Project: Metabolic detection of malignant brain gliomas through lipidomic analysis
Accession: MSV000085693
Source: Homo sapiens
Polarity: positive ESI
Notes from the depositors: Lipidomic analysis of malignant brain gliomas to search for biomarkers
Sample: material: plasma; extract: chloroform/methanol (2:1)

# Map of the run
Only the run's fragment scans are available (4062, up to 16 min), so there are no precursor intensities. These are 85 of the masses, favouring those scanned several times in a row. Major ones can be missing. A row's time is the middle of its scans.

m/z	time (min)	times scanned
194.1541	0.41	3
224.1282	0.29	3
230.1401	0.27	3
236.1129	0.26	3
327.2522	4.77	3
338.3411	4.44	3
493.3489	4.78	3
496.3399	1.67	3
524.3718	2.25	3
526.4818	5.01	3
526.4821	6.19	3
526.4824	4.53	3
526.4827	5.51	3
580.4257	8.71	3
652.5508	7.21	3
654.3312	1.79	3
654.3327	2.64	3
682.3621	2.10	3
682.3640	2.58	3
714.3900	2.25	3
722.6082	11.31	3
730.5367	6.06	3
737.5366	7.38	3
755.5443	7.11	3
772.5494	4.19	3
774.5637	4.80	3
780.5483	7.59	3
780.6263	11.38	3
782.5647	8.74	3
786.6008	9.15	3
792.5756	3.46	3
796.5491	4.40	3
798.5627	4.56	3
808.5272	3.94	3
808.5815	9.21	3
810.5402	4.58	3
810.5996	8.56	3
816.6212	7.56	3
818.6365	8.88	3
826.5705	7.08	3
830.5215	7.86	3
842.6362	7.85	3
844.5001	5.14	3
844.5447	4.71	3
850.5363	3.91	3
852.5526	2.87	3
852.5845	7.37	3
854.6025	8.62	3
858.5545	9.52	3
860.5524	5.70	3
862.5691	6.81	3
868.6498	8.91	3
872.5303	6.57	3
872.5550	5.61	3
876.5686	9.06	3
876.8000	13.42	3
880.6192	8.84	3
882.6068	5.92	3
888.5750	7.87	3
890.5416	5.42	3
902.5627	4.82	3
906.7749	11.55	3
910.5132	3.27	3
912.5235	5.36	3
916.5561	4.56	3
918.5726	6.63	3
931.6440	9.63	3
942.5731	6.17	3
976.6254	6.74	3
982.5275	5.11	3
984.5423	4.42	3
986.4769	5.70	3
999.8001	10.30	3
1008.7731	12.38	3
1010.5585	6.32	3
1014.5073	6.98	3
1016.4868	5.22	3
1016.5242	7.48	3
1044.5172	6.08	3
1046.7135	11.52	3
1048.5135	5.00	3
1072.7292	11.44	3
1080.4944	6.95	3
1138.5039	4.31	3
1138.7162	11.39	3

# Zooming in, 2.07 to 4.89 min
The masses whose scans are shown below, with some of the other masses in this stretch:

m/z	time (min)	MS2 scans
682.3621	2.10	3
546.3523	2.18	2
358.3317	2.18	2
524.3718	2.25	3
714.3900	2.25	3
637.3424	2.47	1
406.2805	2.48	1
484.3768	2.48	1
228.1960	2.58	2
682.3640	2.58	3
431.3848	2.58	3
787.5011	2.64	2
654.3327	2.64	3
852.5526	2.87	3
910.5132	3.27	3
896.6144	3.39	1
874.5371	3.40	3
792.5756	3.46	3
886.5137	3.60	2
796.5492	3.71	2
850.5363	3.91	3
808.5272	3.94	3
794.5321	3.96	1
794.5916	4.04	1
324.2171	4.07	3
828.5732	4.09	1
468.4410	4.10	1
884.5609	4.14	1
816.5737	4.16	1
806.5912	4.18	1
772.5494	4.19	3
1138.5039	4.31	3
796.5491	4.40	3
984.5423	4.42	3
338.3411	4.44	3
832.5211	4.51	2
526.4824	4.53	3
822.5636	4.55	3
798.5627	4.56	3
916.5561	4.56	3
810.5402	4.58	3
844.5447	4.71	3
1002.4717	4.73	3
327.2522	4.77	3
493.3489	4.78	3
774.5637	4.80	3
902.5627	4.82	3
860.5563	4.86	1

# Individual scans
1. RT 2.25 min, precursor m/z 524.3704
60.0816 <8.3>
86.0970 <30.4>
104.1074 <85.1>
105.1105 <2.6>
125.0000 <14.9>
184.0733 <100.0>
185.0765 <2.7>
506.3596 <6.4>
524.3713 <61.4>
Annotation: Fragments are those of a lysophosphatidylcholine. Mass fits LPC 18:0, C26H54NO7P, as [M+H]+.
Fragment ions:
  m/z 60.0816 C3H10N+
  m/z 86.0970 C5H12N+
  m/z 104.1074 C5H14NO+
  m/z 125.0000 C2H6O4P+
  m/z 506.3596 C26H53NO6P+ (H2O lost)
  m/z 524.3713 precursor

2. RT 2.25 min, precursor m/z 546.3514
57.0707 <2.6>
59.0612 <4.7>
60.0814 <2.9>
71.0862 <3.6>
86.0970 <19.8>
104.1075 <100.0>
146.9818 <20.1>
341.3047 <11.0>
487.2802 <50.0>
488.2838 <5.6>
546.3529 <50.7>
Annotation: Appears at about the same time as scan 1, and together they fit one molecule, C26H54NO7P, as [M+H]+ there and [M+Na]+ here. That would make the ion C26H54NNaO7P+.
Fragment ions:
  m/z 86.0970 C5H12N+
  m/z 104.1075 C5H14NO+
  m/z 146.9818 C2H5NaO4P+
  m/z 341.3047 C21H41O3+
  m/z 487.2802 C23H45NaO7P+ (C3H9N lost)
  m/z 546.3529 precursor

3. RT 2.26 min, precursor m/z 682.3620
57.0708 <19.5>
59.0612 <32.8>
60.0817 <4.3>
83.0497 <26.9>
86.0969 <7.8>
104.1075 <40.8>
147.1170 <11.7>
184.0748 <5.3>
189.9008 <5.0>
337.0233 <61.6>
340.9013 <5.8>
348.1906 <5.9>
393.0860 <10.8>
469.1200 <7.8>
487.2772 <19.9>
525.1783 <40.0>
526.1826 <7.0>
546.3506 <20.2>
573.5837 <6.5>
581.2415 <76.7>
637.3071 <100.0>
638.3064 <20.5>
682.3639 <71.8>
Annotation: Level 4: C37H44FN9O3 | [M+H]+.
Fragment ions:
  m/z 57.0708 C4H9+
  m/z 59.0612 C2H7N2+
  m/z 60.0817 C3H10N+
  m/z 83.0497 C5H7O+
  m/z 86.0969 C5H12N+
  m/z 104.1075 C5H14NO+
  m/z 147.1170 C11H15+
  m/z 469.1200 C23H14FN8O3+
  m/z 525.1783 C27H22FN8O3+ (C10H23N lost)
  m/z 581.2415 C31H30FN8O3+ (C6H15N lost)
  m/z 637.3071 C35H38FN8O3+ (C2H7N lost)
  m/z 638.3064 C34H37FN9O3+ (C3H8 lost)
  m/z 682.3639 precursor

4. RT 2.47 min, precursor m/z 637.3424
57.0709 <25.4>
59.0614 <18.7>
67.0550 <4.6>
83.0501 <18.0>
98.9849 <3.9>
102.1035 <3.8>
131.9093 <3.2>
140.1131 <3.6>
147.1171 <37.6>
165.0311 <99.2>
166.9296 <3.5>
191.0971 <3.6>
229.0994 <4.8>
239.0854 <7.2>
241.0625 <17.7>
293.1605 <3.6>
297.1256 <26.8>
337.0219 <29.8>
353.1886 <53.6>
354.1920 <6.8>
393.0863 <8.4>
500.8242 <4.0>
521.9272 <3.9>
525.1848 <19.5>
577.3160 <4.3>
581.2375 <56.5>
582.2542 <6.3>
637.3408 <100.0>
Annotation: Fragments with one fitting formula: 147.1171 C11H15+, 83.0501 C5H7O+, 59.0614 C2H7N2+, 57.0709 C4H9+. Formula: undetermined. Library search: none.

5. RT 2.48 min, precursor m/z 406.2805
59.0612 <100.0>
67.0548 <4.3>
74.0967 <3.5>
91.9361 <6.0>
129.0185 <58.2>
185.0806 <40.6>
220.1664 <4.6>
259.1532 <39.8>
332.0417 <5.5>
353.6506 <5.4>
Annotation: Best ion formula, uncertain: C20H40NO7+. (p = 0.72).
Candidates for C20H36O7 [M+NH4]+, with the chance of each:
  tributyl 2-ethoxypropane-1,2,3-tricarboxylate, CCCCOC(=O)CC(CC(=O)OCCCC)(OCC)C(=O)OCCCC (0.08)
  CCCCCCOC(=O)CC(O)(CC(=O)OCCCC)C(=O)OCCCC (in silico) (0.06)
  none of these (0.86)
Fragment ions:
  m/z 67.0548 C5H7+
  m/z 129.0185 C5H5O4+
  m/z 185.0806 C9H13O4+
  m/z 259.1532 C13H23O5+ (C7H17NO2 lost)

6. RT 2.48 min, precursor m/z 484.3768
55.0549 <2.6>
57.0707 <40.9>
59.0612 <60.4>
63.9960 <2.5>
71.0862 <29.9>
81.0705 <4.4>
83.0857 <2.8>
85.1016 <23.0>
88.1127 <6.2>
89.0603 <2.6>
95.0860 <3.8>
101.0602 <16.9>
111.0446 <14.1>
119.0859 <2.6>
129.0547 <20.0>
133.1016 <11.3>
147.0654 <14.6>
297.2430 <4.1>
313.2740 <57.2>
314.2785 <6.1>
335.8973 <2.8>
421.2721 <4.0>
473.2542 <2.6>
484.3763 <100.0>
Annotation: Best ion formula, uncertain: C29H51NNaO3+. This ion alone may not settle the call. (p = 0.69).
Fragment ions:
  m/z 55.0549 C4H7+
  m/z 57.0707 C4H9+
  m/z 71.0862 C5H11+
  m/z 81.0705 C6H9+
  m/z 83.0857 C6H11+
  m/z 85.1016 C6H13+
  m/z 88.1127 C5H14N+
  m/z 95.0860 C7H11+
  m/z 101.0602 C5H9O2+
  m/z 111.0446 C6H7O2+
  m/z 119.0859 C9H11+
  m/z 129.0547 C6H9O3+
  m/z 133.1016 C10H13+
  m/z 313.2740 C19H37O3+ (C10H14NNa lost)
  m/z 484.3763 precursor

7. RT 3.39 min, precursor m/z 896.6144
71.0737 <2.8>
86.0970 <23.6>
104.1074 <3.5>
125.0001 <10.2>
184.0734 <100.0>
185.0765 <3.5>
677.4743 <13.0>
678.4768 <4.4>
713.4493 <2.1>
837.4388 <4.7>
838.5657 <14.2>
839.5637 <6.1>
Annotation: Best ion formula, uncertain: C53H87NO8P+. (p = 0.79).
Fragment ions:
  m/z 86.0970 C5H12N+
  m/z 125.0001 C2H6O4P+
  m/z 677.4743 C43H66O4P+
  m/z 839.5637 C50H80O8P+ (C3H7N lost)

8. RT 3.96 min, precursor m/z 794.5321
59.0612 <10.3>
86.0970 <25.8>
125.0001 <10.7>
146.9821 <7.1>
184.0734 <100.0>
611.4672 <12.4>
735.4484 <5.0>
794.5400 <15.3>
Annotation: Best ion formula, uncertain: C42H78NNaO9P+. This ion alone may not settle the call. (p = 0.78).
Fragment ions:
  m/z 86.0970 C5H12N+
  m/z 146.9821 C2H5NaO4P+
  m/z 794.5400 precursor

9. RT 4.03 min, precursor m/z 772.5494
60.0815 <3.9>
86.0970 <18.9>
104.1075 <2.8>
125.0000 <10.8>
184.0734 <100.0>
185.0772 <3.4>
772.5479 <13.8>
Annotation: Probably PC 34:3;O, C42H78NO9P, as [M+H]+. (p = 0.87).
Fragment ions:
  m/z 86.0970 C5H12N+
  m/z 125.0000 C2H6O4P+
  m/z 772.5479 precursor

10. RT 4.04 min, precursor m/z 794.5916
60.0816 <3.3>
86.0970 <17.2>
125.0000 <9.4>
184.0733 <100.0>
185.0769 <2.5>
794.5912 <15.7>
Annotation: A weak lead: PC O-34:1;O3, C42H84NO10P, [M+H]+. (p = 0.67).
Fragment ions:
  m/z 86.0970 C5H12N+
  m/z 125.0000 C2H6O4P+
  m/z 794.5912 precursor

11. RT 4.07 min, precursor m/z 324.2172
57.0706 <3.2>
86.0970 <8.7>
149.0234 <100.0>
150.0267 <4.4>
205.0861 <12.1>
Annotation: [M+NH4]+ of C18H26O4; a weak lead is 2-O-(3-methylbutyl) 1-O-pentyl benzene-1,2-dicarboxylate, CCCCCOC(=O)c1ccccc1C(=O)OCCC(C)C or something close to it. (p = 0.51). Likely class: Benzene and substituted derivatives.
Fragment ions:
  m/z 149.0234 C8H5O3+

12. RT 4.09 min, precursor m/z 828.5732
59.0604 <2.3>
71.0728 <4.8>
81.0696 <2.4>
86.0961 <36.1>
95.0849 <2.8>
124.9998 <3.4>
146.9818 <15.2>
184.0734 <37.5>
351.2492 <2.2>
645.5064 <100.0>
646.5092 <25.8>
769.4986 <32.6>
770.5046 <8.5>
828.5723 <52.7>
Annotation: A weak lead: PC 35:1;O2, C43H84NO10P, [M+Na]+. (p = 0.58).
Fragment ions:
  m/z 86.0961 C5H12N+
  m/z 146.9818 C2H5NaO4P+
  m/z 769.4986 C40H75NaO10P+ (C3H9N lost)
  m/z 828.5723 precursor

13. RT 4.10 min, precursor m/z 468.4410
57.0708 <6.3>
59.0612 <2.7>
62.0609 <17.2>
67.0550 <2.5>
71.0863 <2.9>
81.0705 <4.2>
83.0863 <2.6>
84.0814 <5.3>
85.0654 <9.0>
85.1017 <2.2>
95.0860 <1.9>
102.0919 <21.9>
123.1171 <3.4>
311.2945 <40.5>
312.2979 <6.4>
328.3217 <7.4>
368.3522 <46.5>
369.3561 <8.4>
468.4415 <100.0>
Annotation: [M+H]+ of C29H57NO3; probably CCCCCCCCCCCCCCCCCC(=O)OCCN1C(C)(C)CC(O)CC1(C)C or a near isomer. (p = 0.71). Likely class: Fatty Acyls.
Fragment ions:
  m/z 57.0708 C4H9+
  m/z 62.0609 C2H8NO+
  m/z 67.0550 C5H7+
  m/z 71.0863 C5H11+
  m/z 81.0705 C6H9+
  m/z 83.0863 C6H11+
  m/z 84.0814 C5H10N+
  m/z 85.0654 C5H9O+
  m/z 85.1017 C6H13+
  m/z 95.0860 C7H11+
  m/z 102.0919 C5H12NO+
  m/z 123.1171 C9H15+
  m/z 311.2945 C20H39O2+ (C9H19NO lost)
  m/z 328.3217 C20H42NO2+ (C9H16O lost)
  m/z 368.3522 C23H46NO2+ (C6H12O lost)
  m/z 468.4415 precursor

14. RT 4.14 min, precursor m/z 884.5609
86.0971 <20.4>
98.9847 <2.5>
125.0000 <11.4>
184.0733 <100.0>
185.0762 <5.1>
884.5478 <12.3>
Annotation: Best ion formula, uncertain: C45H84NNaO12P+. This ion alone may not settle the call. (p = 0.74).
Fragment ions:
  m/z 86.0971 C5H12N+

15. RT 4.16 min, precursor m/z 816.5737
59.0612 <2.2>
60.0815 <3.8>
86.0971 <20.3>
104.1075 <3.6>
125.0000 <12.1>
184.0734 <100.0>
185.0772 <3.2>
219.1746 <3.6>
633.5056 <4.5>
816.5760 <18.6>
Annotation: Best ion formula, uncertain: C44H83NO10P+. (p = 0.81). Likely class: Glycerophospholipids.
Fragment ions:
  m/z 86.0971 C5H12N+
  m/z 125.0000 C2H6O4P+
  m/z 816.5760 precursor

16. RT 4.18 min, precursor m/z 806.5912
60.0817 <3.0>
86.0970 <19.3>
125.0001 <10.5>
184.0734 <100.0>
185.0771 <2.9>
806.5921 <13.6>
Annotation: A weak lead: PC 35:1;O2, C43H84NO10P, [M+H]+. (p = 0.57).
Fragment ions:
  m/z 86.0970 C5H12N+
  m/z 125.0001 C2H6O4P+
  m/z 806.5921 precursor

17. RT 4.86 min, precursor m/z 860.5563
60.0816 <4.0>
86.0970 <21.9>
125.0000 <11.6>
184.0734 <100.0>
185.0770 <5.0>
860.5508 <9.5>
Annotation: Best ion formula, uncertain: C52H79NO7P+. This ion alone may not settle the call. (p = 0.81).
Fragment ions:
  m/z 86.0970 C5H12N+
  m/z 125.0000 C2H6O4P+

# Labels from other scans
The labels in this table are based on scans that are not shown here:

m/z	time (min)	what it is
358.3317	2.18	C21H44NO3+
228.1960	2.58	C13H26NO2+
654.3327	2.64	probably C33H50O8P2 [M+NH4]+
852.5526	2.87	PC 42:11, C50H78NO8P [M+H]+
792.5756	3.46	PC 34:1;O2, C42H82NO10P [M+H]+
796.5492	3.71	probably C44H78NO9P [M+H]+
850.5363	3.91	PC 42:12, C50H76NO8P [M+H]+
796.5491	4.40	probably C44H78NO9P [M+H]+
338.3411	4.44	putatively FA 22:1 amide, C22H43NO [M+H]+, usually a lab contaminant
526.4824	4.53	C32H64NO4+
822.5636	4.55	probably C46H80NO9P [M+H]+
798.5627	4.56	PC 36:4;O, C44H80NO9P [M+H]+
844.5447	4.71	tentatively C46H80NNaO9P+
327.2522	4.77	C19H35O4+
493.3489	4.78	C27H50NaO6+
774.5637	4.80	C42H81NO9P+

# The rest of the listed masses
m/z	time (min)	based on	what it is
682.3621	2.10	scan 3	probably C37H44FN9O3 [M+H]+
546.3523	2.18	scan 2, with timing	probably [M+Na]+ of the molecule that gives 524.3718 (LPC 18:0)
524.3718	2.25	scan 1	LPC 18:0, C26H54NO7P [M+H]+
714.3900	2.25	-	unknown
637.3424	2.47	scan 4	unknown
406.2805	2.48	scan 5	tentatively C20H40NO7+
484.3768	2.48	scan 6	tentatively C29H51NNaO3+
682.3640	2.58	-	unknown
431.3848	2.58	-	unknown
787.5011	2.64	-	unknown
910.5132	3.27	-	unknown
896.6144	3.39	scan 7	tentatively C53H87NO8P+
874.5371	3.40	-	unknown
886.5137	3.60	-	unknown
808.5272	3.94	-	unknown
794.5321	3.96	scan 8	tentatively C42H78NNaO9P+
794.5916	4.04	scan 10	tentatively PC O-34:1;O3, C42H84NO10P [M+H]+
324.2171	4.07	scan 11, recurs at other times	tentatively 2-O-(3-methylbutyl) 1-O-pentyl benzene-1,2-dicarboxylate or an isomer, C18H26O4 [M+NH4]+, usually a lab contaminant (perhaps background, or a peak's tail)
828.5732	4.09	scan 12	tentatively PC 35:1;O2, C43H84NO10P [M+Na]+
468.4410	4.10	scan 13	likely CCCCCCCCCCCCCCCCCC(=O)OCCN1C(C)(C)CC(O)CC1(C)C or an isomer, C29H57NO3 [M+H]+, usually a lab contaminant
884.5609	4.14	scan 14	tentatively C45H84NNaO12P+
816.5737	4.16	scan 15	tentatively C44H83NO10P+
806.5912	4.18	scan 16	tentatively PC 35:1;O2, C43H84NO10P [M+H]+
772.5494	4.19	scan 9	likely PC 34:3;O, C42H78NO9P [M+H]+
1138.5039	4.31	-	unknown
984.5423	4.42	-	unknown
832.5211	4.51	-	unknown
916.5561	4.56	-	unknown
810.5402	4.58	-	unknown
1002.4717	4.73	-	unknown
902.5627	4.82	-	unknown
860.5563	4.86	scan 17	tentatively C52H79NO7P+

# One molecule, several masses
- At 2.25 min, 2 masses probably come from one molecule, LPC 18:0 (C26H54NO7P): 524.3718 [M+H]+ and 546.3523 [M+Na]+.